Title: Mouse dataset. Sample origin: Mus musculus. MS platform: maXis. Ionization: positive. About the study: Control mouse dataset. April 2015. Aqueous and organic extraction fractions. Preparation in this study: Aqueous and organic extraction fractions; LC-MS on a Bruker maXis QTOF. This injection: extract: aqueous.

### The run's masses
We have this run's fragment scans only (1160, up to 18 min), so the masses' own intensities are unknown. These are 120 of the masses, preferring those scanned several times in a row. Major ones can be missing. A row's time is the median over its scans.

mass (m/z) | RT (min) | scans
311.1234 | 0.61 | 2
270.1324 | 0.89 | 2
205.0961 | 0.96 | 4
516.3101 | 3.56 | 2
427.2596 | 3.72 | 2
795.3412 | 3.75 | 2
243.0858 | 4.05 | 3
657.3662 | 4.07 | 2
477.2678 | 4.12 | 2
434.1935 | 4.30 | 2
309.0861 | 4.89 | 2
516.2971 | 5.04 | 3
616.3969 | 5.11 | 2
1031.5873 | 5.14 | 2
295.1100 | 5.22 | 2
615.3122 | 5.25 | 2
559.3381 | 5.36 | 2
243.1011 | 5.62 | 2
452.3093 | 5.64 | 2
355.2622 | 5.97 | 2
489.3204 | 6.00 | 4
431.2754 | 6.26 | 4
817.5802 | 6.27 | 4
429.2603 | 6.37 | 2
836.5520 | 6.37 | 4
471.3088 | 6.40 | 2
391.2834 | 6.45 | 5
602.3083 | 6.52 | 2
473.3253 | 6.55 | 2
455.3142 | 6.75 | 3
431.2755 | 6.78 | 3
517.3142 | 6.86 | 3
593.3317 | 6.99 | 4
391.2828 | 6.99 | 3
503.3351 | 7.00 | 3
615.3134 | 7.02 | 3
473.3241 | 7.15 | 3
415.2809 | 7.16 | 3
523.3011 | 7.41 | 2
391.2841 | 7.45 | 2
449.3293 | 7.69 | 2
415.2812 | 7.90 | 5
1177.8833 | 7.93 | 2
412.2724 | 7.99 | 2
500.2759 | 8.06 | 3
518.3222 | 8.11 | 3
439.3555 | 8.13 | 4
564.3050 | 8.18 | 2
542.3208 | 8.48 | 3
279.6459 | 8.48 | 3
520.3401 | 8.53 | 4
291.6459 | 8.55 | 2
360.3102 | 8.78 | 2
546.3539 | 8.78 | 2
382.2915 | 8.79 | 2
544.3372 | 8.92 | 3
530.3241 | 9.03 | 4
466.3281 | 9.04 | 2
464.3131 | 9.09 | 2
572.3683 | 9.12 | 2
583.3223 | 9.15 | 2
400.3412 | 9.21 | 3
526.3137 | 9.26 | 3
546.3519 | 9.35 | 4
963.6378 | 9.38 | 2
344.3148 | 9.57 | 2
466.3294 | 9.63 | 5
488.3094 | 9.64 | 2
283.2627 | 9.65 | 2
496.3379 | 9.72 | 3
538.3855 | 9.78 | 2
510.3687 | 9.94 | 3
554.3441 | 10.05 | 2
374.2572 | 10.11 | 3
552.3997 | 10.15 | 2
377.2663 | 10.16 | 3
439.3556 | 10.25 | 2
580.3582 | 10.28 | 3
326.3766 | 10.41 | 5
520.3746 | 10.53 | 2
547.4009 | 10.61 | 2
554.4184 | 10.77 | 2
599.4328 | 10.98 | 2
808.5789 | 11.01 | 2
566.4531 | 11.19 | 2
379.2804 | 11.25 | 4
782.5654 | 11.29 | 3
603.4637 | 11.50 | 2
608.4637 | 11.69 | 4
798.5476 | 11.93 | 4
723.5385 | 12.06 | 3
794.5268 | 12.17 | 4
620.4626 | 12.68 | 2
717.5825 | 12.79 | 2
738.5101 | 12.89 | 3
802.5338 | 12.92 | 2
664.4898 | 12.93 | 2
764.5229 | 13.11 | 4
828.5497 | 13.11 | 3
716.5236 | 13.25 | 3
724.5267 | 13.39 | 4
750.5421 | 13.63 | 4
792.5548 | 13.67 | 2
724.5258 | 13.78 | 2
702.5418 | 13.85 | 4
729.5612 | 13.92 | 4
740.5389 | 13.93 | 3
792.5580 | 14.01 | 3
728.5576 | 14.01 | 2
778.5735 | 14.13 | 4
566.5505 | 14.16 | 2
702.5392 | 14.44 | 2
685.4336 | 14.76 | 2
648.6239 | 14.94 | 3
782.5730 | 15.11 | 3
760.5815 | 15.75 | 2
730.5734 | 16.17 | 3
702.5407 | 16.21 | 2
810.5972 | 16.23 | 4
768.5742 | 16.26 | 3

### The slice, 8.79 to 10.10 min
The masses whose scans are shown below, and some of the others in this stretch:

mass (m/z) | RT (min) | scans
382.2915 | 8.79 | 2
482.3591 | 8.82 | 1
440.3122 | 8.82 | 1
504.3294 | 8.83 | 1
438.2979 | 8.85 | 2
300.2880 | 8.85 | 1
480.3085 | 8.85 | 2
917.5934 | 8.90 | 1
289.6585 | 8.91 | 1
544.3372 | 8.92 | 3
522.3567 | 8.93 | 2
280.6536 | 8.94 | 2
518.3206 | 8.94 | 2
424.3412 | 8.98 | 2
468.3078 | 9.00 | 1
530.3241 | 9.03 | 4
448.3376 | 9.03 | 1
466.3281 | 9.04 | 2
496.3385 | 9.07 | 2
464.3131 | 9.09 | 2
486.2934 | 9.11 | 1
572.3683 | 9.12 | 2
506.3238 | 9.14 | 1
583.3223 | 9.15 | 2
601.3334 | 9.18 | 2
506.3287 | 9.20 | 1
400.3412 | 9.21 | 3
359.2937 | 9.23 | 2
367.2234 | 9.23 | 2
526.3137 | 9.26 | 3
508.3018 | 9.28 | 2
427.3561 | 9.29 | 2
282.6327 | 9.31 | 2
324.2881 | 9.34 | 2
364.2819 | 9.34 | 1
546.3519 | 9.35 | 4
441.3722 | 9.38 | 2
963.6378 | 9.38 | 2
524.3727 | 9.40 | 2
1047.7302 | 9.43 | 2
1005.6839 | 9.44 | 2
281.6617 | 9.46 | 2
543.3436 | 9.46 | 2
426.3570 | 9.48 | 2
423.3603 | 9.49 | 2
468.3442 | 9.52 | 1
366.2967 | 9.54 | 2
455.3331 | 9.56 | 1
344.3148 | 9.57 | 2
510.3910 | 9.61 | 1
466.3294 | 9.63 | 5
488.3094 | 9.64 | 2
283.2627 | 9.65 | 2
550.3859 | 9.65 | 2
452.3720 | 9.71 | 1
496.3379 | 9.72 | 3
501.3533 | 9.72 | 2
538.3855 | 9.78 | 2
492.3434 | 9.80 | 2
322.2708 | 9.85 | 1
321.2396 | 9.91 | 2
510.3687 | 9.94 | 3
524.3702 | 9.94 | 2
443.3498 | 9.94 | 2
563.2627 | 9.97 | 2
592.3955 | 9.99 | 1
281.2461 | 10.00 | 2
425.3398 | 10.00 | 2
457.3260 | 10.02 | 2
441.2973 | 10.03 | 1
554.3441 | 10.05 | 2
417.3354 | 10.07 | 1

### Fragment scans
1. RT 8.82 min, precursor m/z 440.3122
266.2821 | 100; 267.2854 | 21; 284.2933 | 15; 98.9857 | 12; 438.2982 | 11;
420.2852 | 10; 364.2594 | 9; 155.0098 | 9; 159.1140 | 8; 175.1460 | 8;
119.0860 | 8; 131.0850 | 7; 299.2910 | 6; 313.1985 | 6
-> Best ion formula, uncertain: C21H47NO6P+. Estimated probability 0.54.
Annotated peaks: 364.2594: C18H39NO4P+ (C3H8O2 lost); 284.2933: C18H38NO+ (C3H9O5P lost); 266.2821: C18H36N+; 155.0098: C3H8O5P+; 131.0850: C10H11+; 119.0860: C9H11+

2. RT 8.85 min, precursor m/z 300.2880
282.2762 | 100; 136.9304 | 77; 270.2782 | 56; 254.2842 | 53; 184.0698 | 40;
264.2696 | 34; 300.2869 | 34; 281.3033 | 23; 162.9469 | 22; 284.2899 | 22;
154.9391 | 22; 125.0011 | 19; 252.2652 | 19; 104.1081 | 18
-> Neutral losses: H2O to 282.2762, CH2O to 270.2782.

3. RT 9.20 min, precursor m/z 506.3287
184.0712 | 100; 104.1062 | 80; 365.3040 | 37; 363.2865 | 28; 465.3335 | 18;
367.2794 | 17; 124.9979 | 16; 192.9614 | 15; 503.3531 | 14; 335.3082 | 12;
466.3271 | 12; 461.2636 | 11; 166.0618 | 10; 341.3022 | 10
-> Small ions: 104.1062 C5H14NO+. Commonly read as 104.1062 (choline), though other structures fit.

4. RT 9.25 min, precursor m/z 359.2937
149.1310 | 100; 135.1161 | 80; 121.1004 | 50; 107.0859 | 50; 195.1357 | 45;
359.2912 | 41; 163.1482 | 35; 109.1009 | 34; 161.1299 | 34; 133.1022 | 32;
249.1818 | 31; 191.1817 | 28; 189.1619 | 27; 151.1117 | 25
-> The ion is C24H39O2+.

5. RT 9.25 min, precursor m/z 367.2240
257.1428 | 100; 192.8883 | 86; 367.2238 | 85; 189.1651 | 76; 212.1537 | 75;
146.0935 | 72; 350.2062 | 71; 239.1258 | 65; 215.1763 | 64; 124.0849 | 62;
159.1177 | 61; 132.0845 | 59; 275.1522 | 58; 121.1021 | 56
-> Best ion formula, uncertain: C24H31O3+. This scan alone may not settle the call. Some main peaks are unassigned, so the spectrum may be mixed.

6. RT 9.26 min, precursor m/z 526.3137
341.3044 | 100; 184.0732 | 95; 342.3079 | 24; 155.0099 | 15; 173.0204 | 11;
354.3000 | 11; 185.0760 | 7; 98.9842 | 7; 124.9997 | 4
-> A weak lead: LPS 18:0, C24H48NO9P, [M+H]+. Estimated probability 0.58.
Annotated peaks: 354.3000: C21H40NO3+ (C3H9O6P lost); 341.3044: C21H41O3+ (C3H8NO6P lost); 173.0204: C3H10O6P+; 155.0099: C3H8O5P+; 124.9997: C2H6O4P+; 98.9842: H4O4P+

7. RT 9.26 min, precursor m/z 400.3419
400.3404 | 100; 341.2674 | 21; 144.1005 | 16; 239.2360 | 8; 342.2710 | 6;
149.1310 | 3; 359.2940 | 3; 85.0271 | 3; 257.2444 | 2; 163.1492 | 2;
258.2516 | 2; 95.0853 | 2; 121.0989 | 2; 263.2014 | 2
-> The ion is C23H46NO4+. This scan alone may not settle the call. Estimated probability 0.97.
Annotated peaks: 400.3404: C23H46NO4+ (precursor); 341.2674: C20H37O4+ (C3H9N lost); 239.2360: C16H31O+ (C7H15NO3 lost); 144.1005: C7H14NO2+; 95.0853: C7H11+

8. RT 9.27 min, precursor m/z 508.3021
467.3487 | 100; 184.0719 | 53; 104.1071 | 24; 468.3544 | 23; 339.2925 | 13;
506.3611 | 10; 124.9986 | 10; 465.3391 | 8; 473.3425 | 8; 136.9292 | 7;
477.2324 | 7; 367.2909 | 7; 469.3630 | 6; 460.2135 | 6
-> Best ion formula, uncertain: C24H47NO8P+. Some main peaks are unassigned, so the spectrum may be mixed.

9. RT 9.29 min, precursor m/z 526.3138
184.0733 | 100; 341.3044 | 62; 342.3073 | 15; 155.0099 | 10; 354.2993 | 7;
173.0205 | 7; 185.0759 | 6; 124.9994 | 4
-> A weak lead: LPS 18:0, C24H48NO9P, [M+H]+. Estimated probability 0.58.
Annotated peaks: 354.2993: C21H40NO3+ (C3H9O6P lost); 341.3044: C21H41O3+ (C3H8NO6P lost); 173.0205: C3H10O6P+; 155.0099: C3H8O5P+; 124.9994: C2H6O4P+

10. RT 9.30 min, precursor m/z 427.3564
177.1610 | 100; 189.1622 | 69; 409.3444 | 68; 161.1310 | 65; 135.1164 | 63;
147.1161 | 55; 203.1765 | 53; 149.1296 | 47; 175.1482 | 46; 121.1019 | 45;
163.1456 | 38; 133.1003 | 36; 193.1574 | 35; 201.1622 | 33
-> The ion is C29H47O2+. Estimated probability 1.00.
Annotated peaks: 409.3444: C29H45O+ (H2O lost); 201.1622: C15H21+; 193.1574: C13H21O+; 189.1622: C14H21+; 175.1482: C13H19+; 147.1161: C11H15+; 135.1164: C10H15+; 133.1003: C10H13+; 121.1019: C9H13+

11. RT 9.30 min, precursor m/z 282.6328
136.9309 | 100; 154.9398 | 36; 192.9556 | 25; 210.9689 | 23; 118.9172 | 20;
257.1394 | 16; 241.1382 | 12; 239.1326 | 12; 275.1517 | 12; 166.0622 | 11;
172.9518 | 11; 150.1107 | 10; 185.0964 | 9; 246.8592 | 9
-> Reads as inorganic or metal-containing ion. This scan alone may not settle the call. Estimated probability 0.78.

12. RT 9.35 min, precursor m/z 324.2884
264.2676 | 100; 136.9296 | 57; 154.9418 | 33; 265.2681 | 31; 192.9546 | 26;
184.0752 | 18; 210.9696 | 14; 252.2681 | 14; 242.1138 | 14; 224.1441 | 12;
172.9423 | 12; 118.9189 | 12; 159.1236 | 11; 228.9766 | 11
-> The ion is C20H38NO2+. Some main peaks are unassigned, so the spectrum may be mixed.

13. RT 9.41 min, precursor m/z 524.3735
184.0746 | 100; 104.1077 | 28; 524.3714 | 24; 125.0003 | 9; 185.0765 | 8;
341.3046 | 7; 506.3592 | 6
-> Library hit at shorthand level: LPC 18:0 | C26H54NO7P | [M+H]+.
Annotated peaks: 524.3714: C26H55NO7P+ (precursor); 506.3592: C26H53NO6P+ (H2O lost); 341.3046: C21H41O3+ (C5H14NO4P lost); 125.0003: C2H6O4P+; 104.1077: C5H14NO+

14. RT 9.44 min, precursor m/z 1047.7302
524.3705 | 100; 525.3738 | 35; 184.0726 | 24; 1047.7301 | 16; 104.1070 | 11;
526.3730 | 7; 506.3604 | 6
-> Appears at about the same time as scan 13, and together they fit one molecule, C26H54NO7P, as [M+H]+ there and [2M+H]+ here. That would make the ion C52H109N2O14P2+.

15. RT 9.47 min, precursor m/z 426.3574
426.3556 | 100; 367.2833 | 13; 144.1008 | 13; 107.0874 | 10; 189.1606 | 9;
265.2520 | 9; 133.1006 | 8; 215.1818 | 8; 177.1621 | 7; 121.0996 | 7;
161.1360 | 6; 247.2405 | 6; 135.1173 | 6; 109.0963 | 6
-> Neutral losses: C3H9N to 367.2833. Small ions: 135.1173 C10H15+, 133.1006 C10H13+.

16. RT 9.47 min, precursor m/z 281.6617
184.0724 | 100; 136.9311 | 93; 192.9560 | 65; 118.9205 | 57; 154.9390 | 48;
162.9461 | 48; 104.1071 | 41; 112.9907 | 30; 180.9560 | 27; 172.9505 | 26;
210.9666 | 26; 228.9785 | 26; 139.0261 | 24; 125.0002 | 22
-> Reads as inorganic or metal-containing ion. Estimated probability 0.80.

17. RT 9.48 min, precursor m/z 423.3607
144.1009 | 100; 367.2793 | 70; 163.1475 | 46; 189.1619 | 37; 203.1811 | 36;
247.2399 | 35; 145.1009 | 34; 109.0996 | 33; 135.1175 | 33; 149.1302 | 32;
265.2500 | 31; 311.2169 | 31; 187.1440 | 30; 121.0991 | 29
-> Best ion formula, uncertain: C30H47O+. Some main peaks are unassigned, so the spectrum may be mixed.

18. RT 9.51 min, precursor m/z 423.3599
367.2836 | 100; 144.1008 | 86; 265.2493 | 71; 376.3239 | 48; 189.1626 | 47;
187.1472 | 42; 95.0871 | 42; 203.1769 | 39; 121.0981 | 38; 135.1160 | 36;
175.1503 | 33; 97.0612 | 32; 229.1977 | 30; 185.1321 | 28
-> Small ions: 135.1160 C10H15+.

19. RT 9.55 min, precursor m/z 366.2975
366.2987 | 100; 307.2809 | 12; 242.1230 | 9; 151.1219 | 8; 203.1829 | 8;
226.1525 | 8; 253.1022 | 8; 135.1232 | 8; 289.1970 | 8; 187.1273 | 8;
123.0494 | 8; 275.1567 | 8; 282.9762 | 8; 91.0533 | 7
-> The ion is C20H41NNaO3+. This ion alone may not settle the call.

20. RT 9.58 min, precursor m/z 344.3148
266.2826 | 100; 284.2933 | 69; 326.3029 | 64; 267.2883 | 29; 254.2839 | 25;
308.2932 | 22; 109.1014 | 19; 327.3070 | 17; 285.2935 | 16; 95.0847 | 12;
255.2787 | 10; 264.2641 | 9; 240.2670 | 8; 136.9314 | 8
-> Probably Cer 20:0;O2, C20H41NO3, as [M+H]+. Estimated probability 0.89.
Annotated peaks: 326.3029: C20H40NO2+ (H2O lost); 308.2932: C20H38NO+ (2 H2O lost); 284.2933: C18H38NO+ (C2H4O2 lost); 266.2826: C18H36N+ (C2H6O3 lost); 254.2839: C17H36N+ (C3H6O3 lost); 240.2670: C16H34N+ (C4H8O3 lost); 109.1014: C8H13+; 95.0847: C7H11+

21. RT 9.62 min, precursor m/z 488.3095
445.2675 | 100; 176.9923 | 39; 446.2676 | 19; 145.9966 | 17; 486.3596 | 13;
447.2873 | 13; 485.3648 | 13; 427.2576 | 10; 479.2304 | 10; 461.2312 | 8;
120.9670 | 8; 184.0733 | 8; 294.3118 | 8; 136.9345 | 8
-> Probably LPE O-18:1, C23H48NO6P, as [M+Na]+. Estimated probability 0.76.
Annotated peaks: 447.2873: C23H44O6P+; 445.2675: C21H43NaO6P+ (C2H5N lost); 427.2576: C21H41NaO5P+ (C2H7NO lost); 176.9923: C3H7NaO5P+; 145.9966: C2H6NNaO3P+

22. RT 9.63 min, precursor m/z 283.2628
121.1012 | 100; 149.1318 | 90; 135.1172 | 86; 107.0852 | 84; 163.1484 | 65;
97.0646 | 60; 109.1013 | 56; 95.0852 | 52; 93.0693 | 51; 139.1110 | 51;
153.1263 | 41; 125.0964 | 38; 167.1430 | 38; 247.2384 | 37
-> Likely formula C18H34O2 ([M+H]+, ion C18H35O2+). Estimated probability 0.85.
Annotated peaks: 167.1430: C11H19O+ (C7H16O lost); 153.1263: C10H17O+ (C8H18O lost); 149.1318: C11H17+; 139.1110: C9H15O+ (C9H20O lost); 135.1172: C10H15+; 125.0964: C8H13O+ (C10H22O lost); 121.1012: C9H13+; 109.1013: C8H13+ (C10H22O2 lost); 107.0852: C8H11+; 97.0646: C6H9O+ (C12H26O lost); 95.0852: C7H11+ (C11H24O2 lost); 93.0693: C7H9+

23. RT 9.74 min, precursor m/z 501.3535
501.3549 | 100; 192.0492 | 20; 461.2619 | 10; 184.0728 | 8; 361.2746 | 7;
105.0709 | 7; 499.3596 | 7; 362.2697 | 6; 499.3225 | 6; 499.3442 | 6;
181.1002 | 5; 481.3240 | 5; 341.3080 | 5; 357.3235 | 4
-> Not annotated.

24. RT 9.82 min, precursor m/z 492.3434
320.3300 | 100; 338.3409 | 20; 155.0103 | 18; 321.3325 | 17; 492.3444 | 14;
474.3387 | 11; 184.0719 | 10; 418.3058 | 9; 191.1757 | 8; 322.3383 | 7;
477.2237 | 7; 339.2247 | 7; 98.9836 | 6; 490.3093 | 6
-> A weak lead: LPE O-20:2, C25H50NO6P, [M+H]+. Estimated probability 0.56.
Annotated peaks: 492.3444: C25H51NO6P+ (precursor); 418.3058: C22H45NO4P+ (C3H6O2 lost); 338.3409: C22H44NO+ (C3H7O5P lost); 320.3300: C22H42N+ (C3H9O6P lost); 155.0103: C3H8O5P+; 98.9836: H4O4P+

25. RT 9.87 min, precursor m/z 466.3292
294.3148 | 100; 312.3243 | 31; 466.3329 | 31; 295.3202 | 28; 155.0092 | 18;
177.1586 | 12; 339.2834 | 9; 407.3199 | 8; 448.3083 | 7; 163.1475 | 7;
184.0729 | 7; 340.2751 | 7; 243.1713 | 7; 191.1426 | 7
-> This mass peaks at the same time as that of scan 21, and the two masses fit one molecule, C23H48NO6P, as [M+Na]+ there and [M+H]+ here. The ion is then C23H49NO6P+.
Annotated peaks: 466.3329: C23H49NO6P+ (precursor); 312.3243: C20H42NO+ (C3H7O5P lost); 294.3148: C20H40N+ (C3H9O6P lost); 191.1426: C13H19O+; 163.1475: C12H19+; 155.0092: C3H8O5P+

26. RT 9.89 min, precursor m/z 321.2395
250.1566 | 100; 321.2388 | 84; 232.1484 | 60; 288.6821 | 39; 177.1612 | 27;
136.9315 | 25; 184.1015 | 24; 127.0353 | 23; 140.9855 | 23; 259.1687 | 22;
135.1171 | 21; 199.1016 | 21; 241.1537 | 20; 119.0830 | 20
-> Unassigned.

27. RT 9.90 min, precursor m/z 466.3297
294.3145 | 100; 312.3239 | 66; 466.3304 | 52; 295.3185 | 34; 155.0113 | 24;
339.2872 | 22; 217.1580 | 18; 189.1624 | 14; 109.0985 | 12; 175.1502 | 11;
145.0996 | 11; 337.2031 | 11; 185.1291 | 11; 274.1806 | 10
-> This mass peaks at the same time as that of scan 21, and together they fit one molecule, C23H48NO6P, as [M+Na]+ there and [M+H]+ here. A weak lead: LPE O-18:1, C23H48NO6P, [M+H]+. Estimated probability 0.61.
Annotated peaks: 466.3304: C23H49NO6P+ (precursor); 339.2872: C21H39O3+; 312.3239: C20H42NO+ (C3H7O5P lost); 294.3145: C20H40N+ (C3H9O6P lost); 217.1580: C15H21O+; 189.1624: C14H21+

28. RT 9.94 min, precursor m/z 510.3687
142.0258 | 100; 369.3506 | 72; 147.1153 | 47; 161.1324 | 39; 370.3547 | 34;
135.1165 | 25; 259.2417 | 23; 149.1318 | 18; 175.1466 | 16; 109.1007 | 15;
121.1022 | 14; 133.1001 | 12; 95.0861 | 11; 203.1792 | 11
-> Tentatively CC(C)CCCC(C)C1CCC2C3CC=C4CC(OP(=O)(O)OCCN)CCC4(C)C3CCC12C (C29H52NO4P, [M+H]+). Estimated probability 0.57.
Annotated peaks: 369.3506: C27H45+ (C2H8NO4P lost); 259.2417: C19H31+; 203.1792: C15H23+; 175.1466: C13H19+; 161.1324: C12H17+; 149.1318: C11H17+; 142.0258: C2H9NO4P+; 135.1165: C10H15+; 133.1001: C10H13+; 109.1007: C8H13+; 95.0861: C7H11+
Possible structures for C29H52NO4P [M+H]+ (probability): CC(C)CCCC(C)C1CCC2C3CC=C4CC(OP(=O)(O)OCCN)CCC4(C)C3CCC12C 0.57; CC(C)CCCC(C)C1CCC2C3CC=C4CC(NCCOP(=O)(O)O)CCC4(C)C3CCC12C (in silico) 0.04; not listed 0.39

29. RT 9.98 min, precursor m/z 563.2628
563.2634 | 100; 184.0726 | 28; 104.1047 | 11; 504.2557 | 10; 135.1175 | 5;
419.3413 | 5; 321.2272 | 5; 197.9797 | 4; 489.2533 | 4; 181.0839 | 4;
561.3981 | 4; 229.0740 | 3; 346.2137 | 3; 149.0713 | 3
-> Small ions: 135.1175 C10H15+.

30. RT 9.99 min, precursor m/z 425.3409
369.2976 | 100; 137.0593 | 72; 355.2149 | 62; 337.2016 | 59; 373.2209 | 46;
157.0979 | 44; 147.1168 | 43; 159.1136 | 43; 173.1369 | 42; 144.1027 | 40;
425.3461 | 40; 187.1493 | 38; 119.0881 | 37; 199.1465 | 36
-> Best ion formula, uncertain: C29H45O2+. This scan alone may not settle the call. Some main peaks are unassigned, so the spectrum may be mixed.

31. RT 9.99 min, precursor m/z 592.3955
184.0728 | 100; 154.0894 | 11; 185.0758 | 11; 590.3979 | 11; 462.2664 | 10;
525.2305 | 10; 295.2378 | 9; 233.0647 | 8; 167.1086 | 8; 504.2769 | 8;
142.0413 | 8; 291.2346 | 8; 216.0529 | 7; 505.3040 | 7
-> Likely formula C30H58NO8P ([M+H]+, ion C30H59NO8P+). Estimated probability 0.76.
Annotated peaks: 295.2378: C15H36O3P+

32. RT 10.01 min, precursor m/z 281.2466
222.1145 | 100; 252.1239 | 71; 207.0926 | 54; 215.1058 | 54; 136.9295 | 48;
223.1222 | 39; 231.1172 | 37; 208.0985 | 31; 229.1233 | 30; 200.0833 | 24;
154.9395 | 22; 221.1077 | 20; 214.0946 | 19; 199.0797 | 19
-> Best ion formula, uncertain: C18H33O2+. Some main peaks are unassigned, so the spectrum may be mixed.

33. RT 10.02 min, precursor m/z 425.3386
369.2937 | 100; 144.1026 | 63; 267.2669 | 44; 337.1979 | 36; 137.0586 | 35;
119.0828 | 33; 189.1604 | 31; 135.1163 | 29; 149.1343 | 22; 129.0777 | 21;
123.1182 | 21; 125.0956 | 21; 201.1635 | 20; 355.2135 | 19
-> Small ions: 144.1026 C7H14NO2+, 135.1163 C10H15+.

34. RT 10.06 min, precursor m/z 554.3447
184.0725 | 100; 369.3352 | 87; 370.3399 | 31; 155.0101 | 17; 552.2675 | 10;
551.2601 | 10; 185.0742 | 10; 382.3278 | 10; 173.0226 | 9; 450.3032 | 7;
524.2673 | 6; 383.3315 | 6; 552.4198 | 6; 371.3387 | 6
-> Probably LPS 20:0, C26H52NO9P, as [M+H]+. This scan alone may not settle the call. Estimated probability 0.76.
Annotated peaks: 369.3352: C23H45O3+ (C3H8NO6P lost); 155.0101: C3H8O5P+

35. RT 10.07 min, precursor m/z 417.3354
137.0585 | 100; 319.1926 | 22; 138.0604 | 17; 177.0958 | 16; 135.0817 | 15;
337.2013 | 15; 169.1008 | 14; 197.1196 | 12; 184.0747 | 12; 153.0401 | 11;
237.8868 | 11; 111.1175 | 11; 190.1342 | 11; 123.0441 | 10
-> The ion is C27H45O3+. Estimated probability 0.91.
Annotated peaks: 190.1342: C13H18O+•; 169.1008: C13H13+; 137.0585: C8H9O2+; 123.0441: C7H7O2+; 111.1175: C8H15+

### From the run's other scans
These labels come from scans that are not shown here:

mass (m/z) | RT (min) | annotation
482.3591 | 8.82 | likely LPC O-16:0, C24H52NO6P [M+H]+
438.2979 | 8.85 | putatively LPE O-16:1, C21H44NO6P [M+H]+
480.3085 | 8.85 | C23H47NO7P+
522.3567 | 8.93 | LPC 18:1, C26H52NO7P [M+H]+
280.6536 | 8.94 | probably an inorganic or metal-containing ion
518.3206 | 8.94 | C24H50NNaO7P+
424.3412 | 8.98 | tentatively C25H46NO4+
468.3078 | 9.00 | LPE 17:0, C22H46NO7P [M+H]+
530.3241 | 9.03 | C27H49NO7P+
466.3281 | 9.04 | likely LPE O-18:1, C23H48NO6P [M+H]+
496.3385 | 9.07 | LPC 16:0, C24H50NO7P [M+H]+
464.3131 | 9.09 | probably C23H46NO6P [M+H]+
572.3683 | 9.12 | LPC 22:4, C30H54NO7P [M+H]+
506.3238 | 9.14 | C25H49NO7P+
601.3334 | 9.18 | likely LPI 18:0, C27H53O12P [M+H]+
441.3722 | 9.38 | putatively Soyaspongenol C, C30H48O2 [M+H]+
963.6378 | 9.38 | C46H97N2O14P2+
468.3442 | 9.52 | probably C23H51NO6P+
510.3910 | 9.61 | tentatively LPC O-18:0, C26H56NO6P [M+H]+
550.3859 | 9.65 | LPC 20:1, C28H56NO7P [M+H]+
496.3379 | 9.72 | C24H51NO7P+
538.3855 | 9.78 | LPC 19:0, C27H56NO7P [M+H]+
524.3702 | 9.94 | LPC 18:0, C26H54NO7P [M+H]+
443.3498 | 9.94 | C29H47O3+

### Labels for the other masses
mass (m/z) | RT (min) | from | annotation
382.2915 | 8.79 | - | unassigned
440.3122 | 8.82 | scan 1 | tentatively C21H47NO6P+
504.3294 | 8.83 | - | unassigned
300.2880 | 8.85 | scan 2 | unassigned
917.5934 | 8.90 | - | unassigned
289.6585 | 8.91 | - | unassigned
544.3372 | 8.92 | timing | probably [M+Na]+ of the molecule that gives 522.3567 (LPC 18:1)
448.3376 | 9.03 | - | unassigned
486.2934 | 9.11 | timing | probably [M+Na]+ of the molecule that gives 464.3131 (C23H46NO6P)
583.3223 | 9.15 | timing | probably [M+H-H2O]+ of the molecule that gives 601.3334 (likely LPI 18:0)
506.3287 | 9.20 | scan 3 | unassigned
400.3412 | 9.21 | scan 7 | probably C23H46NO4+
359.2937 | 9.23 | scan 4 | probably C24H39O2+
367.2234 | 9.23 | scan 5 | tentatively C24H31O3+ (the spectrum may be mixed)
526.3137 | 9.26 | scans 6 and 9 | tentatively LPS 18:0, C24H48NO9P [M+H]+
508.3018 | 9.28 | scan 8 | tentatively C24H47NO8P+ (the spectrum may be mixed)
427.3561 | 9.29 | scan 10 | C29H47O2+
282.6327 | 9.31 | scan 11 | probably an inorganic or metal-containing ion
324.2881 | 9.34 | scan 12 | probably C20H38NO2+ (the spectrum may be mixed)
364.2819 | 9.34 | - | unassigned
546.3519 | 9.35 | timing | probably [M+Na]+ of the molecule that gives 524.3727 (putatively LPC 18:0)
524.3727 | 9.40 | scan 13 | putatively LPC 18:0, C26H54NO7P [M+H]+
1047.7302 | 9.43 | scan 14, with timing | probably [2M+H]+ of the molecule that gives 524.3727 (putatively LPC 18:0)
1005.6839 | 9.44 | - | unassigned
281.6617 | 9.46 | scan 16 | probably an inorganic or metal-containing ion
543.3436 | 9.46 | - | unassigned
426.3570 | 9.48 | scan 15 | unassigned
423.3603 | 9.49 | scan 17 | tentatively C30H47O+ (the spectrum may be mixed)
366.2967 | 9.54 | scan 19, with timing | probably [M+Na]+ of the molecule that gives 344.3148 (likely Cer 20:0;O2)
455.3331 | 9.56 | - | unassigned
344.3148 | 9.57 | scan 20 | likely Cer 20:0;O2, C20H41NO3 [M+H]+
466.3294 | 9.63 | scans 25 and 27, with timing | probably [M+H]+ of the molecule that gives 488.3094 (likely LPE O-18:1)
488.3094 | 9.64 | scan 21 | likely LPE O-18:1, C23H48NO6P [M+Na]+
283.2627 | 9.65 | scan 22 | probably C18H34O2 [M+H]+
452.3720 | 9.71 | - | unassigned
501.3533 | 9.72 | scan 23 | unassigned
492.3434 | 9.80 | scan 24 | tentatively LPE O-20:2, C25H50NO6P [M+H]+
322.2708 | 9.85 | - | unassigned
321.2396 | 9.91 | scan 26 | unassigned
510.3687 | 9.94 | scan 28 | tentatively CC(C)CCCC(C)C1CCC2C3CC=C4CC(OP(=O)(O)OCCN)CCC4(C)C3CCC12C, C29H52NO4P [M+H]+
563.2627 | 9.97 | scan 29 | unassigned
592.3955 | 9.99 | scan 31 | probably C30H58NO8P [M+H]+
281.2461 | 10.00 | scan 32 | tentatively C18H33O2+ (the spectrum may be mixed)
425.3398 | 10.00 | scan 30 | tentatively C29H45O2+ (the spectrum may be mixed)
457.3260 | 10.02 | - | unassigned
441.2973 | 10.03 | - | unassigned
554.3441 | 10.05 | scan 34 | likely LPS 20:0, C26H52NO9P [M+H]+
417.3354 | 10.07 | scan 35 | C27H45O3+

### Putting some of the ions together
- At 8.93 min, 2 masses probably come from one molecule, LPC 18:1 (C26H52NO7P): 522.3567 [M+H]+ and 544.3372 [M+Na]+.
- At 9.09 min, 2 masses probably come from one molecule, C23H46NO6P: 464.3131 [M+H]+ and 486.2934 [M+Na]+.
- At 9.18 min, 2 masses probably come from one molecule, likely LPI 18:0 (C27H53O12P): 601.3334 [M+H]+ and 583.3223 [M+H-H2O]+.
- At 9.40 min, 3 masses probably come from one molecule, putatively LPC 18:0 (C26H54NO7P): 524.3727 [M+H]+, 546.3519 [M+Na]+ and 1047.7302 [2M+H]+.
- At 9.57 min, 2 masses probably come from one molecule, likely Cer 20:0;O2 (C20H41NO3): 344.3148 [M+H]+ and 366.2967 [M+Na]+.
- At 9.64 min, 2 masses probably come from one molecule, likely LPE O-18:1 (C23H48NO6P): 488.3094 [M+Na]+ and 466.3294 [M+H]+.